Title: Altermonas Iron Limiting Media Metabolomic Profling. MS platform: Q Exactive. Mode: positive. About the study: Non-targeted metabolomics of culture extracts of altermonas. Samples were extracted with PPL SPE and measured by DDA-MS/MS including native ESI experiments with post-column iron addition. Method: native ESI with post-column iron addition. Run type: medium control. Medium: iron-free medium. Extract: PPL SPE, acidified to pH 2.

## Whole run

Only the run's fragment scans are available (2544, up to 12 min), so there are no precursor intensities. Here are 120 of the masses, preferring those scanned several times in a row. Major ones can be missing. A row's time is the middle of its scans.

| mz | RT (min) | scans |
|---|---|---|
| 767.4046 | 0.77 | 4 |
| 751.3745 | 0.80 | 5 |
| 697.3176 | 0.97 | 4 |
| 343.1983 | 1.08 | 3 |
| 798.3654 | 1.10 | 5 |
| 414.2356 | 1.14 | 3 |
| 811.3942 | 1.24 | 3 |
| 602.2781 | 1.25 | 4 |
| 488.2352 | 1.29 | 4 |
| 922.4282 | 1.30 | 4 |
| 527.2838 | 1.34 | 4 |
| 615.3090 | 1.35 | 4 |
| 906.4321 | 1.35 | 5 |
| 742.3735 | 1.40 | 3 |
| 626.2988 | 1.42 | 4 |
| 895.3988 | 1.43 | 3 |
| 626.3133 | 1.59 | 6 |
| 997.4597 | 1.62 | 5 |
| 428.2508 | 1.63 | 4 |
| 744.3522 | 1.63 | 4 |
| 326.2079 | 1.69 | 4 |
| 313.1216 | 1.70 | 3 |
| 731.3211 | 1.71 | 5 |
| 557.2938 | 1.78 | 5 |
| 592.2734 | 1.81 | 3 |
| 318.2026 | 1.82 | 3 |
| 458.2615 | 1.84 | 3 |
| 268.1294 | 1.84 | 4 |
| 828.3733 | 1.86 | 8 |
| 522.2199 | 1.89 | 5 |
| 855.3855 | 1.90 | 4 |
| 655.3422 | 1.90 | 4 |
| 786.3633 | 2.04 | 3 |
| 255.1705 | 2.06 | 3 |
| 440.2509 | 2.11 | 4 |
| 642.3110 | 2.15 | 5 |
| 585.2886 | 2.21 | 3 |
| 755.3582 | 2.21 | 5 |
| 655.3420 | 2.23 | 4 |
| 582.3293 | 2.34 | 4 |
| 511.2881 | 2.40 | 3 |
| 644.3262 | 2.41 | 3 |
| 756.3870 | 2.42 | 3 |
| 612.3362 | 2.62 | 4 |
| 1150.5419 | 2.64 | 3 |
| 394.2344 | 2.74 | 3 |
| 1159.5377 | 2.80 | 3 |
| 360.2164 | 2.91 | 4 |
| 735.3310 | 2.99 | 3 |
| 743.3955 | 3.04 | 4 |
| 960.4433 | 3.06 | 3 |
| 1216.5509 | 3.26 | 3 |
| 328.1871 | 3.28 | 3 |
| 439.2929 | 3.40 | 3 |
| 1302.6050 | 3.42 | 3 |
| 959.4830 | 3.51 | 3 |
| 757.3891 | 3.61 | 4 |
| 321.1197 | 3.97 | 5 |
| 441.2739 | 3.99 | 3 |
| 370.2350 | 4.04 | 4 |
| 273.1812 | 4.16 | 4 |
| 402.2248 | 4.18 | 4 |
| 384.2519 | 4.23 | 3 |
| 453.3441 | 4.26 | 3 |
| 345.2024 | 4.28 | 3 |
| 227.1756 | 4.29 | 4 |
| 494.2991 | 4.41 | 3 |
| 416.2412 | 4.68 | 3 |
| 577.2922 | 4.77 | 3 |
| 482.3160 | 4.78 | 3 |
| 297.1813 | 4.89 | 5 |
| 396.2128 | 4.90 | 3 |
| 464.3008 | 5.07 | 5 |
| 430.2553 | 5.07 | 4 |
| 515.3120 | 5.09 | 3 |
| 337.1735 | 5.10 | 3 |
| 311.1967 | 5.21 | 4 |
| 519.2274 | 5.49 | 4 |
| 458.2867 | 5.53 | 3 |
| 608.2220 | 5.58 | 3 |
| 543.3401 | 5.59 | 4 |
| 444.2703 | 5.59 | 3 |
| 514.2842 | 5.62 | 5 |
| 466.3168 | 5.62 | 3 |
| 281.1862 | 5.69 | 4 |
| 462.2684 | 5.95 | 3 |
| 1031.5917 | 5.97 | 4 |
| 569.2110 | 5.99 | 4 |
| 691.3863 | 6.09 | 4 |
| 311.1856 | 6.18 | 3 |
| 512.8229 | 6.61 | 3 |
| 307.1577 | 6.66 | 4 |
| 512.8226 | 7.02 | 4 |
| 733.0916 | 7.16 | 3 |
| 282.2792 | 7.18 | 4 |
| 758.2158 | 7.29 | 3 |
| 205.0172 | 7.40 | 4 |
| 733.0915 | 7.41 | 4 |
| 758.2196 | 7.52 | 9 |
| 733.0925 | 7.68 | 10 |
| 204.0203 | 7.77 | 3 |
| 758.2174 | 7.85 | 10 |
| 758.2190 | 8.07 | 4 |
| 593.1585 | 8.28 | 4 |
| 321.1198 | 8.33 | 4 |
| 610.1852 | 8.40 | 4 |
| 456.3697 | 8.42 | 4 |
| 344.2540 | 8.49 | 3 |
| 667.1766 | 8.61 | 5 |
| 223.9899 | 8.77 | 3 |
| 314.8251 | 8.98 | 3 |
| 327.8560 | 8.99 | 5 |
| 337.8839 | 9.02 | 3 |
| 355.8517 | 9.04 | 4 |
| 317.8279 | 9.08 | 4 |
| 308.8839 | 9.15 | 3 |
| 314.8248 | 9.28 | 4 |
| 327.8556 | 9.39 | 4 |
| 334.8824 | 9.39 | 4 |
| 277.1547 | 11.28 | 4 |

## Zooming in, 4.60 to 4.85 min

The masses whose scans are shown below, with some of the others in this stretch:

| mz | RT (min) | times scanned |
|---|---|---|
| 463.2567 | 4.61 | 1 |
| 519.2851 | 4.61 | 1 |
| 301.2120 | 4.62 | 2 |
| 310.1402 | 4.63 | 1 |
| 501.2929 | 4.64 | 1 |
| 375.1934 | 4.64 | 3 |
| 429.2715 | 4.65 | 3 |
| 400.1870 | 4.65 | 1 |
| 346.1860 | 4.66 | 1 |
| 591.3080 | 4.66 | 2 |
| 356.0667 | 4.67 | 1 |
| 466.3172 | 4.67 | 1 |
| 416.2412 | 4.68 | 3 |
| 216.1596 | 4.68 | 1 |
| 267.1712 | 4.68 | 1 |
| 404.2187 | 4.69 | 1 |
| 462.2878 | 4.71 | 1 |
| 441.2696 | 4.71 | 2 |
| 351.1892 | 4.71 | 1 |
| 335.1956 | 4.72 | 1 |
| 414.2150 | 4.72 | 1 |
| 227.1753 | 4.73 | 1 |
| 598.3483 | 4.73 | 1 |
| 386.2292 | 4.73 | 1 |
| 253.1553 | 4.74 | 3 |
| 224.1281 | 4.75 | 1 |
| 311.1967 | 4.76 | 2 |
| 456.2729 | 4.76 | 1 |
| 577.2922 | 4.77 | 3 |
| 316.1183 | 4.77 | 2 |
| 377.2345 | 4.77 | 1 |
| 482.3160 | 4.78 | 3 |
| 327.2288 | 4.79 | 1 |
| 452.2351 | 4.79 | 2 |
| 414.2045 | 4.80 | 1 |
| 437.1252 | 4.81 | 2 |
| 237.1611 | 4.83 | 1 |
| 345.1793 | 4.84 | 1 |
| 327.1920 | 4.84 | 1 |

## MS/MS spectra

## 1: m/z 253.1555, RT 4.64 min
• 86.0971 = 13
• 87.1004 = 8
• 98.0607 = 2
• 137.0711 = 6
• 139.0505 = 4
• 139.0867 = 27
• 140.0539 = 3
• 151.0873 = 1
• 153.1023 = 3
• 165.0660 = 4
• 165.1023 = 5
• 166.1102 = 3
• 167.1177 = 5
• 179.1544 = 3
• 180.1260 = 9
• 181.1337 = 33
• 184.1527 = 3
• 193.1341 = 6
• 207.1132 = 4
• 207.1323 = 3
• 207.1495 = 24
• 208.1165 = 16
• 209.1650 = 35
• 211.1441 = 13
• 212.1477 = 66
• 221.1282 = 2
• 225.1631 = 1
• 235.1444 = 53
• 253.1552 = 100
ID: Best ion formula, uncertain: C13H21N2O3+. A better scan would help confirm this. Confidence 0.85.
Peak formulas, by exact mass:
86.0971 C5H12N+
137.0711 C7H9N2O+
139.0505 C6H7N2O2+
139.0867 C7H11N2O+
153.1023 C8H13N2O+
165.0660 C8H9N2O2+ (loss of C5H12O)
165.1023 C9H13N2O+ (loss of C4H8O2)
167.1177 C9H15N2O+ (loss of C4H6O2)
179.1544 C11H19N2+ (loss of C2H2O3)
180.1260 C10H16N2O+•
181.1337 C10H17N2O+ (loss of C3H4O2)
193.1341 C11H17N2O+ (loss of C2H4O2)
207.1132 C11H15N2O2+ (loss of C2H6O)
207.1495 C12H19N2O+ (loss of CH2O2)
209.1650 C12H21N2O+ (loss of CO2)
211.1441 C11H19N2O2+ (loss of C2H2O)
235.1444 C13H19N2O2+ (loss of H2O)
253.1552 precursor

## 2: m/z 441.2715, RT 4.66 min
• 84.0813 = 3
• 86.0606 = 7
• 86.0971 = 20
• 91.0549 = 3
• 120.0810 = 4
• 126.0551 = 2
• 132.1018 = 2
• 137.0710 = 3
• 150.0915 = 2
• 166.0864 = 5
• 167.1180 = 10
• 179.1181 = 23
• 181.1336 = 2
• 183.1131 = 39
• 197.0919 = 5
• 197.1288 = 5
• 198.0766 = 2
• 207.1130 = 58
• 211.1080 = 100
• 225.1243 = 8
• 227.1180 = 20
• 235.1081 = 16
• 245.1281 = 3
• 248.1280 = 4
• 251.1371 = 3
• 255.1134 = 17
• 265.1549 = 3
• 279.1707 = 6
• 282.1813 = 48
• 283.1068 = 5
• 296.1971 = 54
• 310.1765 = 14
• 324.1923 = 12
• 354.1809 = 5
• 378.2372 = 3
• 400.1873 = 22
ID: Best ion formula, uncertain: C21H37N4O6+. A better scan would help confirm this. Confidence 0.66.
Peak formulas, by exact mass:
86.0606 C4H8NO+
86.0971 C5H12N+
120.0810 C8H10N+
166.0864 C9H12NO2+
167.1180 C9H15N2O+
179.1181 C10H15N2O+
183.1131 C9H15N2O2+
197.0919 C9H13N2O3+
197.1288 C10H17N2O2+
207.1130 C11H15N2O2+
211.1080 C10H15N2O3+
225.1243 C11H17N2O3+
227.1180 C14H15N2O+
235.1081 C12H15N2O3+
248.1280 C14H18NO3+
279.1707 C15H23N2O3+
282.1813 C14H24N3O3+
296.1971 C15H26N3O3+
310.1765 C15H24N3O4+
324.1923 C16H26N3O4+

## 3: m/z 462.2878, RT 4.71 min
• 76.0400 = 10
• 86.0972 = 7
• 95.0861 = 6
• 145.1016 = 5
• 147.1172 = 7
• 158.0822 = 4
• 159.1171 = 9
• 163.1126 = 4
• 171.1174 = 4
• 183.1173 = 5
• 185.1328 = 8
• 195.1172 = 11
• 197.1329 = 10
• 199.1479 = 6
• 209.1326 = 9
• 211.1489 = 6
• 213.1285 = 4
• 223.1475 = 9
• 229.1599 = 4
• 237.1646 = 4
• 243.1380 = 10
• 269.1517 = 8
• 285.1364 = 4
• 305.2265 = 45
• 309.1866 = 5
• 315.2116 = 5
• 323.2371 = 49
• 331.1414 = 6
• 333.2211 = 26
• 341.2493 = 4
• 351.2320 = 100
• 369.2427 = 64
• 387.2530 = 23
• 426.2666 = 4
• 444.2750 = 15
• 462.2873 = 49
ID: Likely formula C26H39NO6 ([M+H]+, ion C26H40NO6+). Confidence 0.92. Class: Steroids and steroid derivatives.
Possible structures for C26H39NO6 [M+H]+ (probability):
CC(CCC(=O)NCC(=O)O)C1CCC2C3C(=O)CC4CC(O)CCC4(C)C3CC(=O)C12C (in silico), p=19%
none of these, p=81%
Peak formulas, by exact mass:
76.0400 C2H6NO2+
86.0972 C5H12N+
95.0861 C7H11+
145.1016 C11H13+
147.1172 C11H15+
159.1171 C12H15+
183.1173 C14H15+
185.1328 C14H17+
195.1172 C15H15+
197.1329 C15H17+
199.1479 C15H19+
209.1326 C16H17+
211.1489 C16H19+
213.1285 C15H17O+
223.1475 C17H19+
243.1380 C16H19O2+
305.2265 C23H29+
315.2116 C24H27+
323.2371 C23H31O+
333.2211 C24H29O+
351.2320 C24H31O2+
369.2427 C24H33O3+ (loss of C2H7NO3)
387.2530 C24H35O4+ (loss of C2H5NO2)
444.2750 C26H38NO5+ (loss of H2O)
462.2873 precursor

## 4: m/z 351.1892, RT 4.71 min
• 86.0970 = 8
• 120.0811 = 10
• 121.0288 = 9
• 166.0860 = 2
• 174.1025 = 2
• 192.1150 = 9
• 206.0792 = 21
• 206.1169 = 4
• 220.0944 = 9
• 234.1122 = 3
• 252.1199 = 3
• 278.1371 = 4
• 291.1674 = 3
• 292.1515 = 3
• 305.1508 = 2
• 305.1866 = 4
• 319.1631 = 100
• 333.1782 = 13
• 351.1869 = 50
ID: Losses from the precursor: H2O to 333.1782, CH4O to 319.1631. By mass alone: 120.0811 C8H10N+, 86.0970 C5H12N+. Tentative formulas, best first: C16H28N2NaO5+ 0.30. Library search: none.

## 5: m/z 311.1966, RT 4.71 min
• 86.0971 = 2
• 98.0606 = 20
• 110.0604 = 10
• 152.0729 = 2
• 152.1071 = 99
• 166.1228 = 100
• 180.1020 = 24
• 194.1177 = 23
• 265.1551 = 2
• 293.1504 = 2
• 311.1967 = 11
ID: Ion formula C16H27N2O4+; adduct and structure open. Confidence 0.99. Class: Carboxylic acids and derivatives.
Peak formulas, by exact mass:
98.0606 C5H8NO+
110.0604 C6H8NO+
152.1071 C9H14NO+
166.1228 C10H16NO+
180.1020 C10H14NO2+
194.1177 C11H16NO2+
311.1967 precursor

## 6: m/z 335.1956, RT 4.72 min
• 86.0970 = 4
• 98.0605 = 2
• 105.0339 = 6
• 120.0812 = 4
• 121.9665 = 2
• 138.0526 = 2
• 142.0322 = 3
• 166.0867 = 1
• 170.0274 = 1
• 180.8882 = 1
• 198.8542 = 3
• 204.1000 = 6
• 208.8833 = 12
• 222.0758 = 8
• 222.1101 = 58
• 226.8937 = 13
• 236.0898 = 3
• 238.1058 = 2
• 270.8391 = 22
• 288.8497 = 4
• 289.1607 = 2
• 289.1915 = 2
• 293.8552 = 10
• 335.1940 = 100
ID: Best ion formula, uncertain: C16H28N2NaO4+. Another ion of the same compound would help confirm this.

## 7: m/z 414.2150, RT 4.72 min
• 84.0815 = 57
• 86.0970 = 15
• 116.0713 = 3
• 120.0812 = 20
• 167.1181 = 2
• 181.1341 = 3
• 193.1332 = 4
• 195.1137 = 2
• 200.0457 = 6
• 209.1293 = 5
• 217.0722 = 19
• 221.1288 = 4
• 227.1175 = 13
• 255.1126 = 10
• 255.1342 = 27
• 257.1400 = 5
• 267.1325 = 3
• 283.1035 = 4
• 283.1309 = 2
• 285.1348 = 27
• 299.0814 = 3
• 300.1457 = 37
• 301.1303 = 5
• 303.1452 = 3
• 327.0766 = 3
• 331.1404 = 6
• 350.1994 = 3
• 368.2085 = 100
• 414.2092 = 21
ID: Losses from the precursor: CH2O2 to 368.2085. By mass alone: 120.0812 C8H10N+, 86.0970 C5H12N+, 84.0815 C5H10N+. Formula: undetermined. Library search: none.

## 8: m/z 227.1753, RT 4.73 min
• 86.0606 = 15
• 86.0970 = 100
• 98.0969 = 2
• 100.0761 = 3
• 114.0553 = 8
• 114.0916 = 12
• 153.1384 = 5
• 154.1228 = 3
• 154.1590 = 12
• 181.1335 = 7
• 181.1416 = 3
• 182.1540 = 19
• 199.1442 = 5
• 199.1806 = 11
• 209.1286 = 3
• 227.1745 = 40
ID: Ion formula C12H23N2O2+; adduct and structure open. Confidence 1.00. Class: Carboxylic acids and derivatives.
Peak formulas, by exact mass:
86.0606 C4H8NO+
86.0970 C5H12N+
114.0553 C5H8NO2+
114.0916 C6H12NO+
153.1384 C9H17N2+ (loss of C3H6O2)
154.1590 C10H20N+ (loss of C2H3NO2)
181.1335 C10H17N2O+ (loss of C2H6O)
182.1540 C11H20NO+ (loss of CH3NO)
199.1442 C10H19N2O2+ (loss of C2H4)
199.1806 C11H23N2O+ (loss of CO)
227.1745 precursor

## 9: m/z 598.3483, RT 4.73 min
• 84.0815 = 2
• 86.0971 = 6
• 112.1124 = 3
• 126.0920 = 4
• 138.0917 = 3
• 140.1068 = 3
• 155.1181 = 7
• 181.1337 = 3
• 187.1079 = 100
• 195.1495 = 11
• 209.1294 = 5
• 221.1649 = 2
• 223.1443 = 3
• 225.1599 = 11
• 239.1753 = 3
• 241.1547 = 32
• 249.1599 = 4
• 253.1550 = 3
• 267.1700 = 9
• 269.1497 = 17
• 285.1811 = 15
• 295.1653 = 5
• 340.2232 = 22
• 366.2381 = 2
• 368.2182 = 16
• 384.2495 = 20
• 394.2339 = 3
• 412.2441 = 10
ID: By mass alone: 155.1181 C8H15N2O+, 86.0971 C5H12N+. Tentative formulas, best first: C33H48N3O7+ 0.19. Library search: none.

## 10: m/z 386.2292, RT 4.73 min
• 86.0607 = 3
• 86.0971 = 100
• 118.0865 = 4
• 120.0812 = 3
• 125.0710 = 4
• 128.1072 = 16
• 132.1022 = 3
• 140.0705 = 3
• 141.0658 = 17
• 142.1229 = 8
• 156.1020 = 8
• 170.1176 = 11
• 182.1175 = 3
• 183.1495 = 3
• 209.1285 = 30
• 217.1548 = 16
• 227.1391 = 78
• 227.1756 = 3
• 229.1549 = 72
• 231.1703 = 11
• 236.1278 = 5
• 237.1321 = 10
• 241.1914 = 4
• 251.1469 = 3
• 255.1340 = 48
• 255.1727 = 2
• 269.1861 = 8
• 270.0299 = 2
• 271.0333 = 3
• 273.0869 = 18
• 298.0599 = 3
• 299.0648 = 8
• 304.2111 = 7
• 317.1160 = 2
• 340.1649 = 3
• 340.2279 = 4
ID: Best ion formula, uncertain: C18H32N3O6+. Another ion of the same compound would help confirm this. Confidence 0.65.
Peak formulas, by exact mass:
86.0971 C5H12N+
128.1072 C7H14NO+
141.0658 C6H9N2O2+
142.1229 C8H16NO+
156.1020 C8H14NO2+
170.1176 C9H16NO2+
209.1285 C11H17N2O2+
217.1548 C10H21N2O3+
227.1391 C11H19N2O3+
229.1549 C11H21N2O3+
231.1703 C11H23N2O3+
236.1278 C13H18NO3+
255.1340 C12H19N2O4+
269.1861 C14H25N2O3+
304.2111 C15H30NO5+ (loss of C3H2N2O)

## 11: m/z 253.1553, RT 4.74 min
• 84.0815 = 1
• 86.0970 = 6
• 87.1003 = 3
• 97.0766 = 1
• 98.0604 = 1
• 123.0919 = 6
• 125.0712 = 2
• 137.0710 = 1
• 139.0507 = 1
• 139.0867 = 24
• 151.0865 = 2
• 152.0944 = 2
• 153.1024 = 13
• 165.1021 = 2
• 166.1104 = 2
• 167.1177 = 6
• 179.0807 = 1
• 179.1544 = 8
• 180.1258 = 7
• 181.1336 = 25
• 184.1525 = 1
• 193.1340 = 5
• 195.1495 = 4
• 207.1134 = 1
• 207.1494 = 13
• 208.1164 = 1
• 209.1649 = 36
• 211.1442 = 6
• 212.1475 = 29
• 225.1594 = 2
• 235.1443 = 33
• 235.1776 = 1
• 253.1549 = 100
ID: Best ion formula, uncertain: C13H21N2O3+. Another ion of the same compound would help confirm this. Confidence 0.54.
Peak formulas, by exact mass:
86.0970 C5H12N+
123.0919 C7H11N2+
125.0712 C6H9N2O+
139.0867 C7H11N2O+
151.0865 C8H11N2O+
153.1024 C8H13N2O+
165.1021 C9H13N2O+ (loss of C4H8O2)
167.1177 C9H15N2O+ (loss of C4H6O2)
179.1544 C11H19N2+ (loss of C2H2O3)
180.1258 C10H16N2O+•
181.1336 C10H17N2O+ (loss of C3H4O2)
193.1340 C11H17N2O+ (loss of C2H4O2)
195.1495 C11H19N2O+ (loss of C2H2O2)
207.1134 C11H15N2O2+ (loss of C2H6O)
207.1494 C12H19N2O+ (loss of CH2O2)
209.1649 C12H21N2O+ (loss of CO2)
211.1442 C11H19N2O2+ (loss of C2H2O)
225.1594 C12H21N2O2+ (loss of CO)
235.1443 C13H19N2O2+ (loss of H2O)
253.1549 precursor

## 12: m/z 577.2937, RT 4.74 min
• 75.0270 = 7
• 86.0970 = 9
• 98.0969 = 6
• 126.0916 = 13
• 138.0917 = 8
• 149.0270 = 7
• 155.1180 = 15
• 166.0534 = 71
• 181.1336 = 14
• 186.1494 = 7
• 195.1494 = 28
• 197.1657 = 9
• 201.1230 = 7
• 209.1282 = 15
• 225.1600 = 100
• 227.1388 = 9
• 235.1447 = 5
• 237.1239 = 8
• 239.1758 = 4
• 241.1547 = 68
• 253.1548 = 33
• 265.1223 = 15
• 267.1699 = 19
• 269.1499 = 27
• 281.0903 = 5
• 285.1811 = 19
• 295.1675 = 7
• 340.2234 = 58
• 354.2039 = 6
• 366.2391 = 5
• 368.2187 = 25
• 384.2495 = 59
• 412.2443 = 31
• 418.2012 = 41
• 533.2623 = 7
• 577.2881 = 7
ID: By mass alone: 155.1180 C8H15N2O+, 138.0917 C8H12NO+, 126.0916 C7H12NO+, 98.0969 C6H12N+, 86.0970 C5H12N+. Formula: undetermined. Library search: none.

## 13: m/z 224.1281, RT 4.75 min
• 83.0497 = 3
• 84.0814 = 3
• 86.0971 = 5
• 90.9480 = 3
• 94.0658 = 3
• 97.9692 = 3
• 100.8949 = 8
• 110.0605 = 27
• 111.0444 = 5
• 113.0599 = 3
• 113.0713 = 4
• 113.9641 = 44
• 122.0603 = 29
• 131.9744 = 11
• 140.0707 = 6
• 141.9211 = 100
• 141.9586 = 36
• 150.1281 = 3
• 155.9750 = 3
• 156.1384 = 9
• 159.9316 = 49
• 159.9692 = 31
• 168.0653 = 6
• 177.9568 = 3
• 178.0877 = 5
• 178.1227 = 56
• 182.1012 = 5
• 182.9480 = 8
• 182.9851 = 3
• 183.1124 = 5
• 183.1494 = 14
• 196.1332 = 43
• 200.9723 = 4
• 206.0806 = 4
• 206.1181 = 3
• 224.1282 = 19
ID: Best ion formula, uncertain: C12H18NO3+. Much of the strong signal is not assigned to this ion.

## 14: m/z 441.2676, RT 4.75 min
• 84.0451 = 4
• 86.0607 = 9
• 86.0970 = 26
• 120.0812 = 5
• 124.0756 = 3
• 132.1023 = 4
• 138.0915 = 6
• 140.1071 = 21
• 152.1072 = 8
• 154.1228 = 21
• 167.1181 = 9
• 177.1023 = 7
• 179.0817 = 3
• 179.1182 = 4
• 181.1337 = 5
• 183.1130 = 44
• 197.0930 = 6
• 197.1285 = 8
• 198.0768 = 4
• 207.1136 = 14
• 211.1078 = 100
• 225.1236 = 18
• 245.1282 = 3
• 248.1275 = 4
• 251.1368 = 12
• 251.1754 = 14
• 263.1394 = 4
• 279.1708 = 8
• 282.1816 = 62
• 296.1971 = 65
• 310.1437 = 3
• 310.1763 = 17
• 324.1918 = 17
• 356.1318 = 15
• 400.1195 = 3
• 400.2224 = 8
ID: By mass alone: 167.1181 C9H15N2O+, 154.1228 C9H16NO+, 152.1072 C9H14NO+, 140.1071 C8H14NO+, 138.0915 C8H12NO+, 120.0812 C8H10N+, 86.0970 C5H12N+, 86.0607 C4H8NO+. Tentative formulas, best first: C16H37N6O8+ 0.19. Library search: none.

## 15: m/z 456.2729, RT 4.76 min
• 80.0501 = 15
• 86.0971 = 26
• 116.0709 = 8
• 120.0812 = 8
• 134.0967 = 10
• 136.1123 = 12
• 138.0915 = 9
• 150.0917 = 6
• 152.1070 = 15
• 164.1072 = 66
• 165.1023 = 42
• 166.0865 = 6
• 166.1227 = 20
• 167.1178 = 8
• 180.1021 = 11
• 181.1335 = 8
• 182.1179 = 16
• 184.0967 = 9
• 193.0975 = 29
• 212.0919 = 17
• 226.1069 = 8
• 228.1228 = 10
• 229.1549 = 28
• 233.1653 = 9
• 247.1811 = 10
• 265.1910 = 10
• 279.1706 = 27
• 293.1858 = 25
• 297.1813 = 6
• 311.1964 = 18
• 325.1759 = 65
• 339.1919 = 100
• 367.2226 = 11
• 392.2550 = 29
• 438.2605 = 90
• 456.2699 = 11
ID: Best ion formula, uncertain: C22H38N3O7+. A better scan would help confirm this. Confidence 0.56.
Peak formulas, by exact mass:
80.0501 C5H6N+
86.0971 C5H12N+
116.0709 C5H10NO2+
120.0812 C8H10N+
134.0967 C9H12N+
136.1123 C9H14N+
138.0915 C8H12NO+
150.0917 C9H12NO+
152.1070 C9H14NO+
164.1072 C10H14NO+
165.1023 C9H13N2O+
166.0865 C9H12NO2+
166.1227 C10H16NO+
167.1178 C9H15N2O+
180.1021 C10H14NO2+
181.1335 C10H17N2O+
182.1179 C10H16NO2+
184.0967 C9H14NO3+
193.0975 C10H13N2O2+
212.0919 C10H14NO4+
226.1069 C11H16NO4+
228.1228 C11H18NO4+
229.1549 C11H21N2O3+
233.1653 C14H21N2O+
247.1811 C15H23N2O+
265.1910 C15H25N2O2+
279.1706 C15H23N2O3+
293.1858 C16H25N2O3+
297.1813 C15H25N2O4+
311.1964 C16H27N2O4+
325.1759 C16H25N2O5+
339.1919 C17H27N2O5+
367.2226 C19H31N2O5+ (loss of C3H7NO2)
392.2550 C21H34N3O4+ (loss of CH2O2 + H2O)
438.2605 C22H36N3O6+ (loss of H2O)
456.2699 precursor

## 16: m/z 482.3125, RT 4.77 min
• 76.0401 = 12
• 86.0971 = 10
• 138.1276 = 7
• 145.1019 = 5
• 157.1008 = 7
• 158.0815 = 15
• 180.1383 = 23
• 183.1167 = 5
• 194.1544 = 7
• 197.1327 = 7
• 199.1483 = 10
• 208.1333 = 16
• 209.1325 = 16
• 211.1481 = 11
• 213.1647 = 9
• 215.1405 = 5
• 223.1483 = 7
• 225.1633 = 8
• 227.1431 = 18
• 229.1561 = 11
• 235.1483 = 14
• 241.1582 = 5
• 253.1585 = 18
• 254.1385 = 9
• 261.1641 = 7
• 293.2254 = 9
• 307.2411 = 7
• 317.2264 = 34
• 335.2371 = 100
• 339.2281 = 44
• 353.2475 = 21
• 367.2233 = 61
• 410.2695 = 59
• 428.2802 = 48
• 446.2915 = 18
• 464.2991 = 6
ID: Best ion formula, uncertain: C26H44NO7+. A better scan would help confirm this. Confidence 0.67.
Peak formulas, by exact mass:
76.0401 C2H6NO2+
86.0971 C5H12N+
138.1276 C9H16N+
145.1019 C11H13+
157.1008 C12H13+
158.0815 C7H12NO3+
180.1383 C11H18NO+
183.1167 C14H15+
194.1544 C12H20NO+
197.1327 C15H17+
199.1483 C15H19+
208.1333 C12H18NO2+
209.1325 C16H17+
211.1481 C16H19+
213.1647 C16H21+
223.1483 C17H19+
225.1633 C17H21+
227.1431 C16H19O+
235.1483 C18H19+
241.1582 C17H21O+
253.1585 C18H21O+
254.1385 C13H20NO4+
261.1641 C20H21+
307.2411 C23H31+
317.2264 C24H29+
335.2371 C24H31O+
353.2475 C24H33O2+
410.2695 C26H36NO3+
428.2802 C26H38NO4+ (loss of 3 H2O)
446.2915 C26H40NO5+ (loss of 2 H2O)
464.2991 C26H42NO6+ (loss of H2O)

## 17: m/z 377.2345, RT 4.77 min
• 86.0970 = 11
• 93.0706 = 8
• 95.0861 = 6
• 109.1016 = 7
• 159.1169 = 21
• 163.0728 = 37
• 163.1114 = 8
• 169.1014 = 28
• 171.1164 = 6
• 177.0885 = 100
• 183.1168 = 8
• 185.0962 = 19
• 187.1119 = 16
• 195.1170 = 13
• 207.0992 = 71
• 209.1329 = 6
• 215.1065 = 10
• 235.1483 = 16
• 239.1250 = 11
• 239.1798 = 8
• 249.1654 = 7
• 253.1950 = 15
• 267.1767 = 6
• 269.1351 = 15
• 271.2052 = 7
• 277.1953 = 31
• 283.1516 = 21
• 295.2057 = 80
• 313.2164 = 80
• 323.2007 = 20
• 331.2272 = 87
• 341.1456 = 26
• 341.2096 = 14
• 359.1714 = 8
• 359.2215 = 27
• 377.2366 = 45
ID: By mass alone: 171.1164 C13H15+, 169.1014 C13H13+, 159.1169 C12H15+, 109.1016 C8H13+, 95.0861 C7H11+, 93.0706 C7H9+, 86.0970 C5H12N+. Formula: undetermined. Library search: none.

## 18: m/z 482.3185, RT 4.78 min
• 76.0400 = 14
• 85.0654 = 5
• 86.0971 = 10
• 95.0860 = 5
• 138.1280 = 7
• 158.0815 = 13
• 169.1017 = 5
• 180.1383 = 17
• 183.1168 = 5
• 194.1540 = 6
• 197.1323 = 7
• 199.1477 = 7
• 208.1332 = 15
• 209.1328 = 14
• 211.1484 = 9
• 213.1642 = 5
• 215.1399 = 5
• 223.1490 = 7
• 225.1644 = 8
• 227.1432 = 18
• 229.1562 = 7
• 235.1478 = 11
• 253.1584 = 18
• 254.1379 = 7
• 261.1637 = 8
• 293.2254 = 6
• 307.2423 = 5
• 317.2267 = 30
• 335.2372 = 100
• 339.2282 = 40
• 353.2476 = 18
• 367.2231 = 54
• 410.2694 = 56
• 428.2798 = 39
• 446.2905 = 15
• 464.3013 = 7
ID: By mass alone: 158.0815 C7H12NO3+, 138.1280 C9H16N+, 86.0971 C5H12N+, 85.0654 C5H9O+, 76.0400 C2H6NO2+. Formula: undetermined. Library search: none.

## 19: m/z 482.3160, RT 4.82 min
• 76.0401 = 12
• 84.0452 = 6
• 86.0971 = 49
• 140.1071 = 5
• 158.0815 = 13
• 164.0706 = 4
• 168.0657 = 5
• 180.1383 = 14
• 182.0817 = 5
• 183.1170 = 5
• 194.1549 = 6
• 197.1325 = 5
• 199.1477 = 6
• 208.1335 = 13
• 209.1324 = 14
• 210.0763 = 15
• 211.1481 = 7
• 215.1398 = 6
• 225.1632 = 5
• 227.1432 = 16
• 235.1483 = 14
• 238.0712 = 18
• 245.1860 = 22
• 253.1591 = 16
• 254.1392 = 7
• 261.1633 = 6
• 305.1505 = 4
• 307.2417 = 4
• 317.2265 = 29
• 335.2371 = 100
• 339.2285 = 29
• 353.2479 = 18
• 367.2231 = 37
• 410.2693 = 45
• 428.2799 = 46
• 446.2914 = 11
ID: By mass alone: 168.0657 C8H10NO3+, 158.0815 C7H12NO3+, 86.0971 C5H12N+, 84.0452 C4H6NO+, 76.0401 C2H6NO2+. Formula: undetermined. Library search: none.

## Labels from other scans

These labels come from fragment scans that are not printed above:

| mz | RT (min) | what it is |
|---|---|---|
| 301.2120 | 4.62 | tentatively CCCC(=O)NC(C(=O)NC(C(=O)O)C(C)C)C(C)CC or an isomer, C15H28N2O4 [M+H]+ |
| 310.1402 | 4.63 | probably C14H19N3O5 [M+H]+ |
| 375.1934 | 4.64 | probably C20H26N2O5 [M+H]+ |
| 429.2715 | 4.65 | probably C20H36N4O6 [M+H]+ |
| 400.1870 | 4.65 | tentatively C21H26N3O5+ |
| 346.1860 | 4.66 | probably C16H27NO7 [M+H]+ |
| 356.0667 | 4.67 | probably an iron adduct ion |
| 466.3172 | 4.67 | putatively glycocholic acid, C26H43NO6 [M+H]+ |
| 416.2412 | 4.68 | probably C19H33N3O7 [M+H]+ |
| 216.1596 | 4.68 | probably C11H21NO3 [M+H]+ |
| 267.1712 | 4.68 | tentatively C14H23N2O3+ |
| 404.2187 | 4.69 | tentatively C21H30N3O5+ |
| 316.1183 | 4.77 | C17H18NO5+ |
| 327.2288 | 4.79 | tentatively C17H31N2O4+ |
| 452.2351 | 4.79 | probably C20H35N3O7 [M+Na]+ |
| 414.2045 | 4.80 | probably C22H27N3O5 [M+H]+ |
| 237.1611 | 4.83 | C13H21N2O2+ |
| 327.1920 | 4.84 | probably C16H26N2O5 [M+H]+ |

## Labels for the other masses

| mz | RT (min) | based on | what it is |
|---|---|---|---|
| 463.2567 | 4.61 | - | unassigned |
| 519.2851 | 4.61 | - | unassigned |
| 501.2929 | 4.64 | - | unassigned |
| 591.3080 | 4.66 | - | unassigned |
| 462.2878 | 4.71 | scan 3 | probably C26H39NO6 [M+H]+ |
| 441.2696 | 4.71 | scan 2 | tentatively C21H37N4O6+ |
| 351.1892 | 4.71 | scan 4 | unassigned |
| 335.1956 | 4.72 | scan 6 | tentatively C16H28N2NaO4+ |
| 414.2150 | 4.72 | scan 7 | unassigned |
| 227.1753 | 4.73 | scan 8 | C12H23N2O2+ |
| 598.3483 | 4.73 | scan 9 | unassigned |
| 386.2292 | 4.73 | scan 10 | tentatively C18H32N3O6+ |
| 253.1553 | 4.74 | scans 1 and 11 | tentatively C13H21N2O3+ |
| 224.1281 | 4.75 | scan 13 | tentatively C12H18NO3+ (the spectrum may be mixed) |
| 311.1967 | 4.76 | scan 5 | C16H27N2O4+ |
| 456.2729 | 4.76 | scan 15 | tentatively C22H38N3O7+ |
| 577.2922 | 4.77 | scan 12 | unassigned |
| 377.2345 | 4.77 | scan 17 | unassigned |
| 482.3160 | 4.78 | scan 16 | tentatively C26H44NO7+ |
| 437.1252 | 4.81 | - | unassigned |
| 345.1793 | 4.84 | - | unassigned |